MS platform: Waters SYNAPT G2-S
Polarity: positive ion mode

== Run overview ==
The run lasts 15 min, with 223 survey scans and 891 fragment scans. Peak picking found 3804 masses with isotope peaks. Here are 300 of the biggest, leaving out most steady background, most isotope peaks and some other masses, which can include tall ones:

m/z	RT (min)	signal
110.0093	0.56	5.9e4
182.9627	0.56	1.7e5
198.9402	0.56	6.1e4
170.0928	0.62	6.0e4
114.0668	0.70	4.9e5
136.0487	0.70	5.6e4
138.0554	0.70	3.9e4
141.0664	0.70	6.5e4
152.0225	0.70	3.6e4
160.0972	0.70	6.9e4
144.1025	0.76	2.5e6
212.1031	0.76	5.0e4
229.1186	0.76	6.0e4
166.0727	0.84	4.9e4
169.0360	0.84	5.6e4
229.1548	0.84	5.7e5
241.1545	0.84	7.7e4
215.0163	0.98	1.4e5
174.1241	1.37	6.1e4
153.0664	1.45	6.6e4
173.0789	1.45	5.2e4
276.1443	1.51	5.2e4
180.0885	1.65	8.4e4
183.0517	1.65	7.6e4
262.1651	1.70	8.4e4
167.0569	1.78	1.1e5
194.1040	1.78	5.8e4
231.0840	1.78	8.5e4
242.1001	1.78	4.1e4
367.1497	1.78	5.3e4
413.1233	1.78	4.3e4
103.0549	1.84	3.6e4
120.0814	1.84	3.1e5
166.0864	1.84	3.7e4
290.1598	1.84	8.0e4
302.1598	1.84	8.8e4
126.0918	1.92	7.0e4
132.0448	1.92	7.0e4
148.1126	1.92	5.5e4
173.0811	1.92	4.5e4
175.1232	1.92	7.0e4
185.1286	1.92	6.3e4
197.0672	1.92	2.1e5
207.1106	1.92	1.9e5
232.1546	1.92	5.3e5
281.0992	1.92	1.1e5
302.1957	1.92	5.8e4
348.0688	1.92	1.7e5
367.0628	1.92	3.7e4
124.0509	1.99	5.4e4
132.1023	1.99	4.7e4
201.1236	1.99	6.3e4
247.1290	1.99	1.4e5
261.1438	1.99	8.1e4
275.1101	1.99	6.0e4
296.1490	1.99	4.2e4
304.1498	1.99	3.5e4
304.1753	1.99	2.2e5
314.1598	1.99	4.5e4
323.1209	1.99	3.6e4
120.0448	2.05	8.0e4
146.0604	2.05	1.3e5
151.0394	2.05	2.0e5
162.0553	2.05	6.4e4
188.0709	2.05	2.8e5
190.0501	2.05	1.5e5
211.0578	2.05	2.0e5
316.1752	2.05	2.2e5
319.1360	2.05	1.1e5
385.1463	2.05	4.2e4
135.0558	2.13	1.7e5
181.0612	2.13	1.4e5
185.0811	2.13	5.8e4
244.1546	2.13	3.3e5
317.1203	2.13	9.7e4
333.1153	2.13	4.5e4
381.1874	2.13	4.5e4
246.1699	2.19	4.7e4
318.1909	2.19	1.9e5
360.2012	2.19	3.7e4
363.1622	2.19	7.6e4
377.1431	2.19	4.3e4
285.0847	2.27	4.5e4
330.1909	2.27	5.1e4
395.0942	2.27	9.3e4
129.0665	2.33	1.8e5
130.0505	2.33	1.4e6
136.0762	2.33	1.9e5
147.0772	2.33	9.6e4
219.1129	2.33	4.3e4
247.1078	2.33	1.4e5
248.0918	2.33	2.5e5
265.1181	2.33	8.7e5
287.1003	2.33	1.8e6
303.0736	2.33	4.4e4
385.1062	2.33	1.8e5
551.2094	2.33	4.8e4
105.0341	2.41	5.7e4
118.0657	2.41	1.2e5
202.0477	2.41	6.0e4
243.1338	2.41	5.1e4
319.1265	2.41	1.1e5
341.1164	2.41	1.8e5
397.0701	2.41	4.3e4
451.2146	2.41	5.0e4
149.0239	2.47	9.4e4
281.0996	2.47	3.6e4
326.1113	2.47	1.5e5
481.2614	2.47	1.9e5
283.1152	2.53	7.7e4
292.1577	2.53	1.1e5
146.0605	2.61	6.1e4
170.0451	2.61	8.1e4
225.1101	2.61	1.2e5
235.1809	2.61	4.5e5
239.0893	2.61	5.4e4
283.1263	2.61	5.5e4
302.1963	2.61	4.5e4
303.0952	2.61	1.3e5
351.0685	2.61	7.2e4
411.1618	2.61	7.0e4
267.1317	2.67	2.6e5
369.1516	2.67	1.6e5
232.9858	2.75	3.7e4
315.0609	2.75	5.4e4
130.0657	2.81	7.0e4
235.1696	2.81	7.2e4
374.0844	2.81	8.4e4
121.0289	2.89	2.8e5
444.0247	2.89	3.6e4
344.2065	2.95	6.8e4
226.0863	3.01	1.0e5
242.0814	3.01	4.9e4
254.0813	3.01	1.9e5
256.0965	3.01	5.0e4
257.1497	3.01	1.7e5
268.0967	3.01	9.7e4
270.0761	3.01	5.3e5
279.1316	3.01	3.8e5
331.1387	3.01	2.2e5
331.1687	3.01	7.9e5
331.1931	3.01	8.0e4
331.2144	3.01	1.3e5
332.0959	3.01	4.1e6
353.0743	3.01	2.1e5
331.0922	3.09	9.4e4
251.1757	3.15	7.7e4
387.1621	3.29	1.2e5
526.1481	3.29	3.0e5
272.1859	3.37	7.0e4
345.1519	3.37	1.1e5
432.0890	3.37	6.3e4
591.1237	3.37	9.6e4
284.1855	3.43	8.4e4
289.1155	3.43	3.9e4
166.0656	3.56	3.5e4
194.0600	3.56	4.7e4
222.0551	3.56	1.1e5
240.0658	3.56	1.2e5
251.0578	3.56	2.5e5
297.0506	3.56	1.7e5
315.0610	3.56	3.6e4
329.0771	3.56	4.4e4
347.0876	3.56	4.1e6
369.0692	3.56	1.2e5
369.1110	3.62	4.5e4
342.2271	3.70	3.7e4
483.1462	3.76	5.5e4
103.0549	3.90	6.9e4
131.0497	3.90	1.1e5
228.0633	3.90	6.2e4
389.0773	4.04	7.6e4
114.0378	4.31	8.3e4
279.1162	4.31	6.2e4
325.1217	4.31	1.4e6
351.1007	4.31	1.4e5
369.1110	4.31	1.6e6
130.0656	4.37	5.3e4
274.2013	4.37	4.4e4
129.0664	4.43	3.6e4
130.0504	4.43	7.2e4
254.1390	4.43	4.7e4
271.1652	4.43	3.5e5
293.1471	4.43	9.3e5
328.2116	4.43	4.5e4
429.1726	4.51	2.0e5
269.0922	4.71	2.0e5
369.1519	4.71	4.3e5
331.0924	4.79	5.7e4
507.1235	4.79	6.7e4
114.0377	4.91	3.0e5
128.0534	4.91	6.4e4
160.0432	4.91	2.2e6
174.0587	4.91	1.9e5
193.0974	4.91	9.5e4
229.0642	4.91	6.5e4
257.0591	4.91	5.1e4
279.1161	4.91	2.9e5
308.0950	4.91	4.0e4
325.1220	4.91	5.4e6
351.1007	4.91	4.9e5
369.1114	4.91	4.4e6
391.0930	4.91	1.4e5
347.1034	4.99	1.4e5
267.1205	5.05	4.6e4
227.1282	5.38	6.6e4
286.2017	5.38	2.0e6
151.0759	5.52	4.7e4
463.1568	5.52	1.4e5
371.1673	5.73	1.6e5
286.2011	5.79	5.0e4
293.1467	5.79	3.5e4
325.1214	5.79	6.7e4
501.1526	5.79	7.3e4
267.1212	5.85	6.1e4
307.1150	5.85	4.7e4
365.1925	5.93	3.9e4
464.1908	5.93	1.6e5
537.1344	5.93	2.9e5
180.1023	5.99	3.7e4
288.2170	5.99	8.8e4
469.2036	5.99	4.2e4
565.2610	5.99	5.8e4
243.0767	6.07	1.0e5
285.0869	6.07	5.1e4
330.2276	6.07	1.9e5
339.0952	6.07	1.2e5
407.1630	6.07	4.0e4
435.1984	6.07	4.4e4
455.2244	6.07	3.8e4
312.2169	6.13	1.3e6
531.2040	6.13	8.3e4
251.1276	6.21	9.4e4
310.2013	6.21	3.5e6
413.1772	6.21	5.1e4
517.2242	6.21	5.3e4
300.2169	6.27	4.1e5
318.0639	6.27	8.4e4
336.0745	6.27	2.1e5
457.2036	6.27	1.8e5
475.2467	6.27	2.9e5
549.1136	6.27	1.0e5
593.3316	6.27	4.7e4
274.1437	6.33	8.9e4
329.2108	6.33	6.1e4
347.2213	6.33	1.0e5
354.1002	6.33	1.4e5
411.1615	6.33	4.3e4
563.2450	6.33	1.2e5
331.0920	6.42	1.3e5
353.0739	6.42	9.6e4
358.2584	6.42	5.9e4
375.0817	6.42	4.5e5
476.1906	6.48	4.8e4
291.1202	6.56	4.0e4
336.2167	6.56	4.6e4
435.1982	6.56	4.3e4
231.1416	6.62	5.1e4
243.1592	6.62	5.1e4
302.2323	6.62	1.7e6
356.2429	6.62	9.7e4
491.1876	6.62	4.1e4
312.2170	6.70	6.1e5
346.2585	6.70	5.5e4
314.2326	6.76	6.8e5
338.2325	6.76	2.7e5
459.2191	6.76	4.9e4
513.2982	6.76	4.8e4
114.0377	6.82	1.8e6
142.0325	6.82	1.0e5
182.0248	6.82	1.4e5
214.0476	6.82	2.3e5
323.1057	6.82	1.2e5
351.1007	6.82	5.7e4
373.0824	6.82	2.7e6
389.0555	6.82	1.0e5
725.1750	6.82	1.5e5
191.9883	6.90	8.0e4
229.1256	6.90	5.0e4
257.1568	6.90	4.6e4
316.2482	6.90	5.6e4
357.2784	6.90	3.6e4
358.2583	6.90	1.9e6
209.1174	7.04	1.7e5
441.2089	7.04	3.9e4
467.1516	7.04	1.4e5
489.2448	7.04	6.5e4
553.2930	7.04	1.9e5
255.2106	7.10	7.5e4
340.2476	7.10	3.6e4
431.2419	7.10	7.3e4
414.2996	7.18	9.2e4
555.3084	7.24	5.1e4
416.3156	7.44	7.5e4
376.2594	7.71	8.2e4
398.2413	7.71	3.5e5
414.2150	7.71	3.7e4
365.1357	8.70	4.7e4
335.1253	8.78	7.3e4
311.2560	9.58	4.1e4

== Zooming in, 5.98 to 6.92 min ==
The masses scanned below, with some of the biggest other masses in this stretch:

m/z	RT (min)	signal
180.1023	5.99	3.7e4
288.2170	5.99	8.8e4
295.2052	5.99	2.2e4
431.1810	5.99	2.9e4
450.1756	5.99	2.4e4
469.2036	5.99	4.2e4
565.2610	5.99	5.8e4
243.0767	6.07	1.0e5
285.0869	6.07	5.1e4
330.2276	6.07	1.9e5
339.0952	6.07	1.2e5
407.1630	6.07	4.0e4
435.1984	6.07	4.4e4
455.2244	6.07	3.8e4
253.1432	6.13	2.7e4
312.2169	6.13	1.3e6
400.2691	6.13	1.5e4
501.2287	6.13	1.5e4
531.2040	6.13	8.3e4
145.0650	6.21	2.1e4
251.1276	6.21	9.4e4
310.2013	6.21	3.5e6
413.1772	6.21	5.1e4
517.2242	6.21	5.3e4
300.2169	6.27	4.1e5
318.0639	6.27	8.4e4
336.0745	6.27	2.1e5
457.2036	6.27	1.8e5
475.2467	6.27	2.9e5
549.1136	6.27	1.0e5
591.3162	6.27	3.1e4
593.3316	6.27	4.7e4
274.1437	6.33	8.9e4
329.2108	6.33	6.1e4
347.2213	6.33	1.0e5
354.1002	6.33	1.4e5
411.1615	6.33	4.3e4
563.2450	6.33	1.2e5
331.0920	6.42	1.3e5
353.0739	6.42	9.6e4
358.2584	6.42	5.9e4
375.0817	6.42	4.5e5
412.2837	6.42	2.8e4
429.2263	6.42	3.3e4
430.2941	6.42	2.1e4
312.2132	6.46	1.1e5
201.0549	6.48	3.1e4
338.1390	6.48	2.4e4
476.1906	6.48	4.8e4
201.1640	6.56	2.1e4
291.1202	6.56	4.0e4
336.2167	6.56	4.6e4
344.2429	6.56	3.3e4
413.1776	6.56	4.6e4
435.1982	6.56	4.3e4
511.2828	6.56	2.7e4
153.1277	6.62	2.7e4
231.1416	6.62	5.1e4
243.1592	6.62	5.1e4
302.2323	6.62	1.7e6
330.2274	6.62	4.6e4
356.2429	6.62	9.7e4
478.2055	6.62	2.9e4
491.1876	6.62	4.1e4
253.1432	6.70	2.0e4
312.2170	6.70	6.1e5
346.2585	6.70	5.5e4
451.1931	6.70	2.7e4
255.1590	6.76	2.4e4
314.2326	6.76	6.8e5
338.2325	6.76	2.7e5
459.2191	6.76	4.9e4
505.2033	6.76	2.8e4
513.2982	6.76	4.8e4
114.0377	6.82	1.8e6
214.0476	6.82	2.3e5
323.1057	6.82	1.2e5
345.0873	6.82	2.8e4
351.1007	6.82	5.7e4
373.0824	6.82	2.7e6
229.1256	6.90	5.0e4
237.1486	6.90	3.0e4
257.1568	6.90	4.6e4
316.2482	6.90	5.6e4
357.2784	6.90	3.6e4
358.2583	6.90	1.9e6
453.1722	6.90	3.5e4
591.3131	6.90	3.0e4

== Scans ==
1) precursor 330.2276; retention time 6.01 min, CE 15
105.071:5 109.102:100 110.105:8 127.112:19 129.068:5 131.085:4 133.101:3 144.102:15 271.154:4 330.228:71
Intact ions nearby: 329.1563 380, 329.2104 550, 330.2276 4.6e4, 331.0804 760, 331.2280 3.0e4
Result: Fragments with one fitting formula: 109.102 C8H13+, 105.071 C8H9+.

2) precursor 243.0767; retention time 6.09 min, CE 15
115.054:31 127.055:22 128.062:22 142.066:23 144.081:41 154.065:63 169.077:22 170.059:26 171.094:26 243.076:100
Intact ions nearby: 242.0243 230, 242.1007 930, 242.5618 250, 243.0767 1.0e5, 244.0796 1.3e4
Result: Fragments: 154.065 C11H8N+, 144.081 C10H10N+, 115.054 C9H7+. Best ion formula, uncertain: C13H11N2O3+. Confidence 0.84.
Ranked candidates for C13H10N2O3 [M+H]+: 2-amino-5-(4-formylphenyl)pyridine-3-carboxylic acid, Nc1ncc(-c2ccc(C=O)cc2)cc1C(=O)O 0.20 | 5-(5-methyl-1H-indazol-4-yl)furan-2-carboxylic acid, Cc1ccc2[nH]ncc2c1-c1ccc(C(=O)O)o1 0.05 | (6-ethynyl-4-oxo-1H-quinolin-2-yl)methylcarbamic acid, C#Cc1ccc2[nH]c(CNC(=O)O)cc(=O)c2c1 0.03 | something else 0.72

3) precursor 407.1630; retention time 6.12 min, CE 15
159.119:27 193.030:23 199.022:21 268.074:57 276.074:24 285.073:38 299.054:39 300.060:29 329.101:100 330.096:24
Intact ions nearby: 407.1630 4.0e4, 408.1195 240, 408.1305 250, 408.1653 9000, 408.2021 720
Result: Unknown.

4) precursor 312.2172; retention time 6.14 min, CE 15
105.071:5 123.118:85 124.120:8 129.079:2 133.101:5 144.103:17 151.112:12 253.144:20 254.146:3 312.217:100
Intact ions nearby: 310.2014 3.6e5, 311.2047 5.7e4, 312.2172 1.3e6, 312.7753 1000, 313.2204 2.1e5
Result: Assigned product ions: 253.144 C14H21O4+, 144.103 C7H14NO2+, 123.118 C9H15+. Composition C17H30NO4+; not identified further. Confidence 0.93.
Ranked candidates for C17H29NO4 [M+H]+: CC(C)=CCCC(C)=CC(=O)OC(CC(=O)[O-])C[N+](C)(C)C 0.23 | something else 0.77

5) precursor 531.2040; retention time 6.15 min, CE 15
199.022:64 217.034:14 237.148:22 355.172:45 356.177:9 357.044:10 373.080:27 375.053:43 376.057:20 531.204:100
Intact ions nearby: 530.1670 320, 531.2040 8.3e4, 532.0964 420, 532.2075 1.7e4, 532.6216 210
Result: Neutral losses: C6H8O6 to 355.172. Assigned ions: 355.172 C16H28NaO7+, 199.022 C6H8NaO6+. Best ion formula, uncertain: C22H36NaO13+. Confidence 0.83.

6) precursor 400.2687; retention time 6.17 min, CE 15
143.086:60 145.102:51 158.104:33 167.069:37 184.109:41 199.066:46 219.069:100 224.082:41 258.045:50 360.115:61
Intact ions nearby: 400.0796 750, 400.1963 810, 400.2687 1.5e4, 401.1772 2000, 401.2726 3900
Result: Fragments with one fitting formula: 145.102 C11H13+, 143.086 C11H11+.

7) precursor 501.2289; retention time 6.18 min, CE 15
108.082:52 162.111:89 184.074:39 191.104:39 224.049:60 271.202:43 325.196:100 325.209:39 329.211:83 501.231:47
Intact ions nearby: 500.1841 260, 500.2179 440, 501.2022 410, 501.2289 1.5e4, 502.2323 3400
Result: Neutral losses: C6H8O6 to 325.196. Fragments with one fitting formula: 108.082 C7H10N+.

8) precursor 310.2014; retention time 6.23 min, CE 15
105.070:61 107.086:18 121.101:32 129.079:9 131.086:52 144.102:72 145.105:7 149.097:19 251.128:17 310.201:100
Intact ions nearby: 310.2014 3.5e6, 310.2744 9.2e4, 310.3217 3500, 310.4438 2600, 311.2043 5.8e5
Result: Neutral losses: C3H9N to 251.128. Fragments: 144.102 C7H14NO2+, 131.086 C10H11+, 105.070 C8H9+. Tentatively the lipid CAR 10:3 (C17H27NO4, [M+H]+). Confidence 0.56.

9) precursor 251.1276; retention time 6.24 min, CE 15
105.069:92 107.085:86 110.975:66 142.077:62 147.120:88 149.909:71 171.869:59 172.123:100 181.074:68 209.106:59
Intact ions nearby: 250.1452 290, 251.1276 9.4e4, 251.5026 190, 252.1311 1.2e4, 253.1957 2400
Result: Elutes with scan 8, which has this ion among its fragments, so it may be a piece formed before the scan. From this scan alone: Neutral losses: C6H10O4 to 105.069. Composition C14H19O4+; not identified further. This scan alone may not settle the call. Some main peaks are unassigned, so the spectrum may be mixed.

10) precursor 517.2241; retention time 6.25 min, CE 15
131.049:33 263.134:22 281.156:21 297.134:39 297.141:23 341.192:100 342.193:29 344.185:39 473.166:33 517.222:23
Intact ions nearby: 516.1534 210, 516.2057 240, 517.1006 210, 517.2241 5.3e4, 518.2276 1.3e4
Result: Neutral losses: C6H8O6 to 341.192. C22H38NaO12+; most likely C22H38O12 as [M+Na]+. No structure assigned. This scan alone may not settle the call. Confidence 0.89.

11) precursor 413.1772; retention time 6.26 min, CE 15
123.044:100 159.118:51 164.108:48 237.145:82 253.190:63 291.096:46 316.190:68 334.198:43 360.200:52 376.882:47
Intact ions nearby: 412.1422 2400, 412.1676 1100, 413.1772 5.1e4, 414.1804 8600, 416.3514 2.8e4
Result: Neutral losses: C6H8O6 to 237.145. Fragments with one fitting formula: 159.118 C12H15+.

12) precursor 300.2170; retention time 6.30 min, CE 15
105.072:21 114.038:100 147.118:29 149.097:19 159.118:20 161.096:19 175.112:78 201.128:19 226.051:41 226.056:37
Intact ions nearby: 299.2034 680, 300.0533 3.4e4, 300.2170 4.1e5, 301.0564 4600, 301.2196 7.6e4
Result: Best ion formula, uncertain: C16H30NO4+. This scan alone may not settle the call. Some main peaks are unassigned, so the spectrum may be mixed.

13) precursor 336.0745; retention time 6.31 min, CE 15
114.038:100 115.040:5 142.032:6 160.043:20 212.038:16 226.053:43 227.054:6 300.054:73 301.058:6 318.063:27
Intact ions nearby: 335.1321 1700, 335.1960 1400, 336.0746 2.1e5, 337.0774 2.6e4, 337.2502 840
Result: Neutral losses: H2O to 318.063, 2 H2O to 300.054, C6H8O6 to 160.043. Ranked ion formulas (unconfirmed): C12H18NO8S+, score 0.77. The first would be C12H17NO8S as [M+H]+. Assuming C12H18NO8S+: fragments: 300.054 C12H14NO6S+, 114.038 C5H8NS+.

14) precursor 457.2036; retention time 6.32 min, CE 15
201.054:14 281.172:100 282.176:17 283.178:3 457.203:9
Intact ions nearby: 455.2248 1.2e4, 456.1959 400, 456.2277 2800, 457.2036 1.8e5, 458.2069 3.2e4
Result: Reads as metal adduct ion. Confidence 0.64.

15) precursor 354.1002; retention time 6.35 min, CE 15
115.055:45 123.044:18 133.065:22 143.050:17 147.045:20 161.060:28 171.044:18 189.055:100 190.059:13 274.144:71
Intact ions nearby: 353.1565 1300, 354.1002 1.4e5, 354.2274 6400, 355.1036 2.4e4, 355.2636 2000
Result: Assigned ions: 274.144 C16H20NO3+, 189.055 C11H9O3+, 115.055 C9H7+. C16H20NO6S+; most likely C16H19NO6S as [M+H]+. No structure assigned. Confidence 0.98.
Ranked candidates for C16H19NO6S [M+H]+: O=C(C=CC=Cc1ccc(O)c(OS(=O)(=O)O)c1)N1CCCCC1 (in silico) 0.08 | O=C(C=CC=Cc1ccc(OS(=O)(=O)O)c(O)c1)N1CCCCC1 (in silico) 0.07 | something else 0.85

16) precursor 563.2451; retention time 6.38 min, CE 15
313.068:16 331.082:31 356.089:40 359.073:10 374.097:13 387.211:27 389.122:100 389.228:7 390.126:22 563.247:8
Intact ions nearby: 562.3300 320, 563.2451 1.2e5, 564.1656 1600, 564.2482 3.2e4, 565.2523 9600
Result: Neutral losses: C6H8O6 to 387.211. C27H40NaO11+; most likely C27H40O11 as [M+Na]+. No structure assigned. This scan alone may not settle the call. Confidence 0.92.
Ranked candidates for C27H40O11 [M+Na]+: Tetrahydroaldosterone-3-glucuronide, CC12CCC(OC3OC(C(=O)O)C(O)C(O)C3O)CC1CCC1C2C2CC3(C(O)O2)C(C(=O)CO)CCC13 0.15 | CC12CCC(O)CC1CCC1C2C(=O)CC2(C)C1CCC2(O)C(=O)COC1OC(C(=O)O)C(O)C(O)C1O 0.11 | something else 0.74

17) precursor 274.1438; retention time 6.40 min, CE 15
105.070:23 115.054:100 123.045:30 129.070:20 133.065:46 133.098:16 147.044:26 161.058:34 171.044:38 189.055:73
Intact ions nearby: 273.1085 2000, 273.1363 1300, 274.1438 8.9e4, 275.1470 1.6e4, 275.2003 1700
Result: Comes out with scan 15, whose fragments include this mass, so it may be a piece formed before the scan. Going by this scan only: Fragment formulas: 189.055 C11H9O3+, 115.054 C9H7+. [M+H]+ of C16H19NO3; best candidate, uncertain: O=C(C=CC=Cc1ccc(O)c(O)c1)N1CCCCC1. Confidence 0.70.
Ranked candidates for C16H19NO3 [M+H]+: O=C(C=CC=Cc1ccc(O)c(O)c1)N1CCCCC1 0.70 | something else 0.30

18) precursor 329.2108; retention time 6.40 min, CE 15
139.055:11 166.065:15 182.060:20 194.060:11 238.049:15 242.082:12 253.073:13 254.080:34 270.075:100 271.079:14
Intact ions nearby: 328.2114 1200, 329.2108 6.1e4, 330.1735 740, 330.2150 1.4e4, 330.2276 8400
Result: Best ion formula, uncertain: C21H29O3+. This scan alone may not settle the call. Some main peaks are unassigned, so the spectrum may be mixed.

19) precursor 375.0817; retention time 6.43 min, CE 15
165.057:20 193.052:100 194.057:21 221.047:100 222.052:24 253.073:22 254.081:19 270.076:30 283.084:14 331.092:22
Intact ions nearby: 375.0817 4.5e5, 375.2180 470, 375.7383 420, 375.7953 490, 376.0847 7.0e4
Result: Reads as metal adduct ion. Confidence 0.63.

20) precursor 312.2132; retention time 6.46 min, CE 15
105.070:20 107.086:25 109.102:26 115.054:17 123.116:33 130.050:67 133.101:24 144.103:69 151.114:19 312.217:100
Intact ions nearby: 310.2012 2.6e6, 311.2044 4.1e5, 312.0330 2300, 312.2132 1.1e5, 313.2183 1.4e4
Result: Fragments with one fitting formula: 144.103 C7H14NO2+, 109.102 C8H13+, 107.086 C8H11+, 105.070 C8H9+.

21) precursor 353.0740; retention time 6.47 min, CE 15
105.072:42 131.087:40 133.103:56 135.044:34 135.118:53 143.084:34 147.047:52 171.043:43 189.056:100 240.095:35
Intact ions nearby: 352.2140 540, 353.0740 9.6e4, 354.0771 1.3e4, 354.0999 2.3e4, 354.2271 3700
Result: Fragments with one fitting formula: 135.118 C10H15+, 131.087 C10H11+.

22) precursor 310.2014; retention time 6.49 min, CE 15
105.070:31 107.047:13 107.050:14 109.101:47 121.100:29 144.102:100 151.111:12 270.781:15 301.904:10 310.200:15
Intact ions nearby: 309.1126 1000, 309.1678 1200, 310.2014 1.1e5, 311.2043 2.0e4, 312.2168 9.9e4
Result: Fragment formulas: 144.102 C7H14NO2+, 109.101 C8H13+, 105.070 C8H9+. Best ion formula, uncertain: C17H28NO4+. Confidence 0.84.

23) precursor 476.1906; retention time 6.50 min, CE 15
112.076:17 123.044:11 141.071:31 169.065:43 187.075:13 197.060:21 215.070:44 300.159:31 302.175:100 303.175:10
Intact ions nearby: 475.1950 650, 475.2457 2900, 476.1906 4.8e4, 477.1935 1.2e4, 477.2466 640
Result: Neutral losses: C6H8O6 to 300.159. Assigned ions: 302.175 C18H24NO3+, 300.159 C18H22NO3+, 215.070 C13H11O3+, 197.060 C13H9O2+, 169.065 C12H9O+, 141.071 C11H9+. Best ion formula, uncertain: C24H30NO9+. Confidence 0.59.

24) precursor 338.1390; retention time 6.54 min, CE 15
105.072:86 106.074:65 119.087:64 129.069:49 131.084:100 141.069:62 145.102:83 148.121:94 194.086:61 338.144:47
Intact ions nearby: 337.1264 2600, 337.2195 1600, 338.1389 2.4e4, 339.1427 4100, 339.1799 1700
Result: Fragments with one fitting formula: 145.102 C11H13+, 119.087 C9H11+.

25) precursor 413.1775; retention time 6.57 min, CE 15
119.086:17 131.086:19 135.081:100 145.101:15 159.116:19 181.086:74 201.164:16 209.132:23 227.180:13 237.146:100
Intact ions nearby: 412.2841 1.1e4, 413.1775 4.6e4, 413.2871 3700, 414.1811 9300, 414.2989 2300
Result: Neutral losses: C6H8O6 to 237.146. Fragments with one fitting formula: 131.086 C10H11+, 119.086 C9H11+. Ranked ion formulas (unconfirmed): C18H30NaO9+, score 0.25.

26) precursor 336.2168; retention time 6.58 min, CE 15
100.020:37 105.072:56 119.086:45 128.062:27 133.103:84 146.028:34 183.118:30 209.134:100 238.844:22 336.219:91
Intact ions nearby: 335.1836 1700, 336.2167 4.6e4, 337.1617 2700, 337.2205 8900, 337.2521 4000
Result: Assigned ions: 209.134 C16H17+, 119.086 C9H11+. Best ion formula, uncertain: C19H30NO4+. Some main peaks are unassigned, so the spectrum may be mixed.

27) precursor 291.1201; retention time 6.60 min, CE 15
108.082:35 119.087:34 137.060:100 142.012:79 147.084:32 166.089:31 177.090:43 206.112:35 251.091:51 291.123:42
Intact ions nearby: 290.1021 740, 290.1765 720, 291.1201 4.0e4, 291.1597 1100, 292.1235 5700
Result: Fragments with one fitting formula: 108.082 C7H10N+.

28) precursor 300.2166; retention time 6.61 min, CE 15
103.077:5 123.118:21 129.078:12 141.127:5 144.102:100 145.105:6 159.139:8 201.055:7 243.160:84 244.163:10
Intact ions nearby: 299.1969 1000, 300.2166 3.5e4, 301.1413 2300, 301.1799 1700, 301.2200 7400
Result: Peaks explained: 243.160 C13H23O4+, 144.102 C7H14NO2+. Best ion formula, uncertain: C16H30NO4+. Confidence 0.75.

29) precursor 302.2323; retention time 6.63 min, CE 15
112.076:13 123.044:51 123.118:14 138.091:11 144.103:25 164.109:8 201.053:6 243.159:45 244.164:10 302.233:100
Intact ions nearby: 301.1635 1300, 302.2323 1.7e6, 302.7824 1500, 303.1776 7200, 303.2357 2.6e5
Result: Neutral losses: C3H9N to 243.159. Fragment formulas: 243.159 C13H23O4+, 123.044 C7H7O2+. Probably CAR 9:0, C16H31NO4, as [M+H]+. Confidence 0.75.

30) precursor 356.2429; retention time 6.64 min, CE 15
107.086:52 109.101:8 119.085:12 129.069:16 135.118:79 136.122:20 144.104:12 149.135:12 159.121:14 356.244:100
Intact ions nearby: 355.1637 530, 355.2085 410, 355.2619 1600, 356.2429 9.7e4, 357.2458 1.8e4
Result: C19H34NO5+; most likely C19H33NO5 as [M+H]+. No structure assigned. This scan alone may not settle the call. Confidence 0.75.

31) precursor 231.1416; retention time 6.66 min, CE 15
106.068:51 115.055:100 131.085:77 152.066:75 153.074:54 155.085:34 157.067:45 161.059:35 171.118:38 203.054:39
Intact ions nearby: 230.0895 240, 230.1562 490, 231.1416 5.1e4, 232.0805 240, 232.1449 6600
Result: Ranked ion formulas (unconfirmed): C12H23O2S+, score 0.45.

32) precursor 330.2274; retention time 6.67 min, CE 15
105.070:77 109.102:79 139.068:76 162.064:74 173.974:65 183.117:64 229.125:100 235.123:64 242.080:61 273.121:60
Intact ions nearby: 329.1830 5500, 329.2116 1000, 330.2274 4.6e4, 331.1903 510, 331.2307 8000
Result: Best ion formula, uncertain: C17H32NO5+. This ion alone may not settle the call. Some main peaks are unassigned, so the spectrum may be mixed.

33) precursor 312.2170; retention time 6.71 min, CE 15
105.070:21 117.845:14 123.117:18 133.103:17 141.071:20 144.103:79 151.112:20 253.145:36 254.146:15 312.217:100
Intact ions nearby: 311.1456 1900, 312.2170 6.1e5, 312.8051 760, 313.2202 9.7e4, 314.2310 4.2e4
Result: Neutral losses: C3H9N to 253.145. Assigned product ions: 253.145 C14H21O4+, 144.103 C7H14NO2+, 105.070 C8H9+. Best ion formula, uncertain: C17H30NO4+. Confidence 0.83. Likely class: Fatty Acyls.

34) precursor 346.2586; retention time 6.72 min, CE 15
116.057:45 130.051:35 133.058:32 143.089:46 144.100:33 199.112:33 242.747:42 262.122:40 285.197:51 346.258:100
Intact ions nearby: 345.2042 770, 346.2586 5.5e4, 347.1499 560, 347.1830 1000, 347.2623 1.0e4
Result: Best ion formula, uncertain: C18H36NO5+. This ion alone may not settle the call. Some main peaks are unassigned, so the spectrum may be mixed.

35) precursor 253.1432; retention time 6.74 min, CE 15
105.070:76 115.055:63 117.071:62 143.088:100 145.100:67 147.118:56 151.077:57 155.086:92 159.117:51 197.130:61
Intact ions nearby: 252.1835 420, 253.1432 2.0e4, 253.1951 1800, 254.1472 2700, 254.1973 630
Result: Appears at about the same time as scan 33, which has this ion among its fragments, so it may be a piece formed before the scan. Without that clue: Assigned ions: 155.086 C12H11+, 117.071 C9H9+, 115.055 C9H7+, 105.070 C8H9+. Best ion formula, uncertain: C14H21O4+.

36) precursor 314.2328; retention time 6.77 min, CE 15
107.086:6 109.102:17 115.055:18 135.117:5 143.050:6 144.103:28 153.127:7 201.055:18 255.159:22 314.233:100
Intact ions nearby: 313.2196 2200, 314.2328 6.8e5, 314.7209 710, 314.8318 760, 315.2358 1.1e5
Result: Neutral losses: C3H9N to 255.159. Assigned ions: 255.159 C14H23O4+, 144.103 C7H14NO2+. Best ion formula, uncertain: C17H32NO4+. Confidence 0.87. Likely class: Fatty Acyls.

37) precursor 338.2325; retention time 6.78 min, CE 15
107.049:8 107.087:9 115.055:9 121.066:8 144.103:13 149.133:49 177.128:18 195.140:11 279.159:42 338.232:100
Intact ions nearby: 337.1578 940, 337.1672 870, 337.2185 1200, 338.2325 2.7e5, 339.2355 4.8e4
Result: Neutral losses: C3H9N to 279.159. Assigned product ions: 279.159 C16H23O4+, 177.128 C12H17O+, 149.133 C11H17+. Best ion formula, uncertain: C19H32NO4+. Confidence 0.72.

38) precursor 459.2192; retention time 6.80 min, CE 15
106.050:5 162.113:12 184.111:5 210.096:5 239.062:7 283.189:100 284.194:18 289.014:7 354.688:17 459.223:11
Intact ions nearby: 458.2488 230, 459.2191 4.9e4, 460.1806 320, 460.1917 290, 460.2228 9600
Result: Neutral losses: C6H8O6 to 283.189. C20H36NaO10+; most likely C20H36O10 as [M+Na]+. No structure assigned. This scan alone may not settle the call. Confidence 0.90.

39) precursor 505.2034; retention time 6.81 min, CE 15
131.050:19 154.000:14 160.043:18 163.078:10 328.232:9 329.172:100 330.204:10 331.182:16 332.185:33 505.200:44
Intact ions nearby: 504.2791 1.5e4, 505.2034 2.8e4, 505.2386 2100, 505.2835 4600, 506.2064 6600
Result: Neutral losses: C6H8O6 to 329.172. C24H34NaO10+; most likely C24H34O10 as [M+Na]+. No structure assigned. This scan alone may not settle the call. Confidence 0.89.

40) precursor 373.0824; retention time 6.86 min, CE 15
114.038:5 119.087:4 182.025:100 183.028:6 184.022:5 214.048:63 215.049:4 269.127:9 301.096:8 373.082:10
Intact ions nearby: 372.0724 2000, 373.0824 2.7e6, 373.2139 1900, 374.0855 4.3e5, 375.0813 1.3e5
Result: Fragments: 301.096 C14H18N2NaO2S+, 214.048 C10H9NNaO3+. [M+Na]+ of C16H18N2O5S; probably penicillin v, CC1(C)SC2C(NC(=O)COc3ccccc3)C(=O)N2C1C(=O)O or a near isomer. Confidence 0.77.
Ranked candidates for C16H18N2O5S [M+Na]+: penicillin v, CC1(C)SC2C(NC(=O)COc3ccccc3)C(=O)N2C1C(=O)O 0.29 | Penicillin X, CC1(C)SC2C(NC(=O)Cc3ccc(O)cc3)C(=O)N2C1C(=O)O 0.07 | something else 0.64

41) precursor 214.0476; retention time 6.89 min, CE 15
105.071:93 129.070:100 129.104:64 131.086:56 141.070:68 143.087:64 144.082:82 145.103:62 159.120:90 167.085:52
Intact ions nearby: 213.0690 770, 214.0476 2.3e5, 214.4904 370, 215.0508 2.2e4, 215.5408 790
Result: Elutes with scan 40, which has this ion among its fragments, so it may be a piece broken off in the ion source. Without that clue: Fragments with one fitting formula: 105.071 C8H9+.

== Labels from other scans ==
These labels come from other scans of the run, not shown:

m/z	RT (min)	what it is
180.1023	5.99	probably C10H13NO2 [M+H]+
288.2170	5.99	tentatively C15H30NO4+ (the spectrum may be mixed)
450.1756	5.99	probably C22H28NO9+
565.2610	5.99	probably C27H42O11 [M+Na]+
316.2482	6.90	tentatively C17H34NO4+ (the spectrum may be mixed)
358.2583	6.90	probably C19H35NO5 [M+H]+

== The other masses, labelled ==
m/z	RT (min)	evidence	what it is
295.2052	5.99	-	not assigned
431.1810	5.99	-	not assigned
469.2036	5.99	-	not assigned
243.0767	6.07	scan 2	tentatively C13H11N2O3+
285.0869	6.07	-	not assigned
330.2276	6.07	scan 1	not assigned
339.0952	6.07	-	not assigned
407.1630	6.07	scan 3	not assigned
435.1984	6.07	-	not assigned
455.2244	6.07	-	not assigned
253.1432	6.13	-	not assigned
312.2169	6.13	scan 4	C17H30NO4+
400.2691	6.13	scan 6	not assigned
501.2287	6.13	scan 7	not assigned
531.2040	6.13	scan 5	tentatively C22H36NaO13+
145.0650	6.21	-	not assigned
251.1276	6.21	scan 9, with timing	C14H19O4+, probably an in-source fragment of the molecule that gives 310.2013 (tentatively CAR 10:3)
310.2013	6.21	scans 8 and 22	tentatively CAR 10:3, C17H27NO4 [M+H]+
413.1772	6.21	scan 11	not assigned
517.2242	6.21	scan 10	probably C22H38O12 [M+Na]+
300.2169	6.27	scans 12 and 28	tentatively C16H30NO4+ (the spectrum may be mixed)
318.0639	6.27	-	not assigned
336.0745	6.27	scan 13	not assigned
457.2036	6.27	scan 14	probably a metal adduct ion
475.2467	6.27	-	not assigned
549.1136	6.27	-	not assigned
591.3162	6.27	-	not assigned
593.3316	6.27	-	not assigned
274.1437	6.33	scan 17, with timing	tentatively O=C(C=CC=Cc1ccc(O)c(O)c1)N1CCCCC1, C16H19NO3 [M+H]+, though it may just be an in-source fragment of the molecule that gives 354.1002 (C16H19NO6S)
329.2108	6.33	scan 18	tentatively C21H29O3+ (the spectrum may be mixed)
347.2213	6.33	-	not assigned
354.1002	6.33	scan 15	probably C16H19NO6S [M+H]+
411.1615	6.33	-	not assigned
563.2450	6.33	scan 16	probably C27H40O11 [M+Na]+
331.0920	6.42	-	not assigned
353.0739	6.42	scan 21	not assigned
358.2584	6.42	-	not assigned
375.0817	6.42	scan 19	probably a metal adduct ion
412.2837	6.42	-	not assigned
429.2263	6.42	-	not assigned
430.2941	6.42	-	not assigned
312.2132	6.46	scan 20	not assigned
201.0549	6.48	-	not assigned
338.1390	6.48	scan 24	not assigned
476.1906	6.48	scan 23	tentatively C24H30NO9+
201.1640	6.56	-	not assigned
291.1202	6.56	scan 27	not assigned
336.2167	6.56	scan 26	tentatively C19H30NO4+ (the spectrum may be mixed)
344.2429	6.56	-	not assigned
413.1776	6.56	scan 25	not assigned
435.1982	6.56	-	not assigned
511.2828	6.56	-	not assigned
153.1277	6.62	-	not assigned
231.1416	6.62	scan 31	not assigned
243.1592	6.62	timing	probably an in-source fragment of the molecule that gives 302.2323 (likely CAR 9:0)
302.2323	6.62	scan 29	likely CAR 9:0, C16H31NO4 [M+H]+
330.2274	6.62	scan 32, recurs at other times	tentatively C17H32NO5+ (the spectrum may be mixed) (perhaps background, or a peak's tail)
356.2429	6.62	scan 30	probably C19H33NO5 [M+H]+
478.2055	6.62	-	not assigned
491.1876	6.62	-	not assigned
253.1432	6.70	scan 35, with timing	C14H21O4+, probably an in-source fragment of the molecule that gives 312.2170 (tentatively C17H30NO4+)
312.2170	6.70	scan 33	tentatively C17H30NO4+
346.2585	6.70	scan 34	tentatively C18H36NO5+ (the spectrum may be mixed)
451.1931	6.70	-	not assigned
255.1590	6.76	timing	probably an in-source fragment of the molecule that gives 314.2326 (tentatively C17H32NO4+)
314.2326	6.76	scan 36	tentatively C17H32NO4+
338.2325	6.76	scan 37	tentatively C19H32NO4+
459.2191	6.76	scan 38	probably C20H36O10 [M+Na]+
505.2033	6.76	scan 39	probably C24H34O10 [M+Na]+
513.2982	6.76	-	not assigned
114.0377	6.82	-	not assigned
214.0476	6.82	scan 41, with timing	probably an in-source fragment of the molecule that gives 373.0824 (likely penicillin v or an isomer)
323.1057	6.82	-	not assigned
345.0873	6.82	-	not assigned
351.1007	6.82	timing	probably [M+H]+ of the molecule that gives 373.0824 (likely penicillin v or an isomer)
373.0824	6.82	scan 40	likely penicillin v or an isomer, C16H18N2O5S [M+Na]+
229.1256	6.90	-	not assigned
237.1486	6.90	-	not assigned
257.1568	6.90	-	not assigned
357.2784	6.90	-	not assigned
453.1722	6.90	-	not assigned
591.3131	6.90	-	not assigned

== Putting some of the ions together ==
- At 6.21 min, 2 masses probably come from one molecule, tentatively CAR 10:3 (C17H27NO4): 310.2013 [M+H]+ and 251.1276 fragment.
- At 6.62 min, 2 masses probably come from one molecule, likely CAR 9:0 (C16H31NO4): 302.2323 [M+H]+ and 243.1592 fragment.
- At 6.82 min, 3 masses probably come from one molecule, likely penicillin v or an isomer (C16H18N2O5S): 373.0824 [M+Na]+, 351.1007 [M+H]+ and 214.0476 fragment.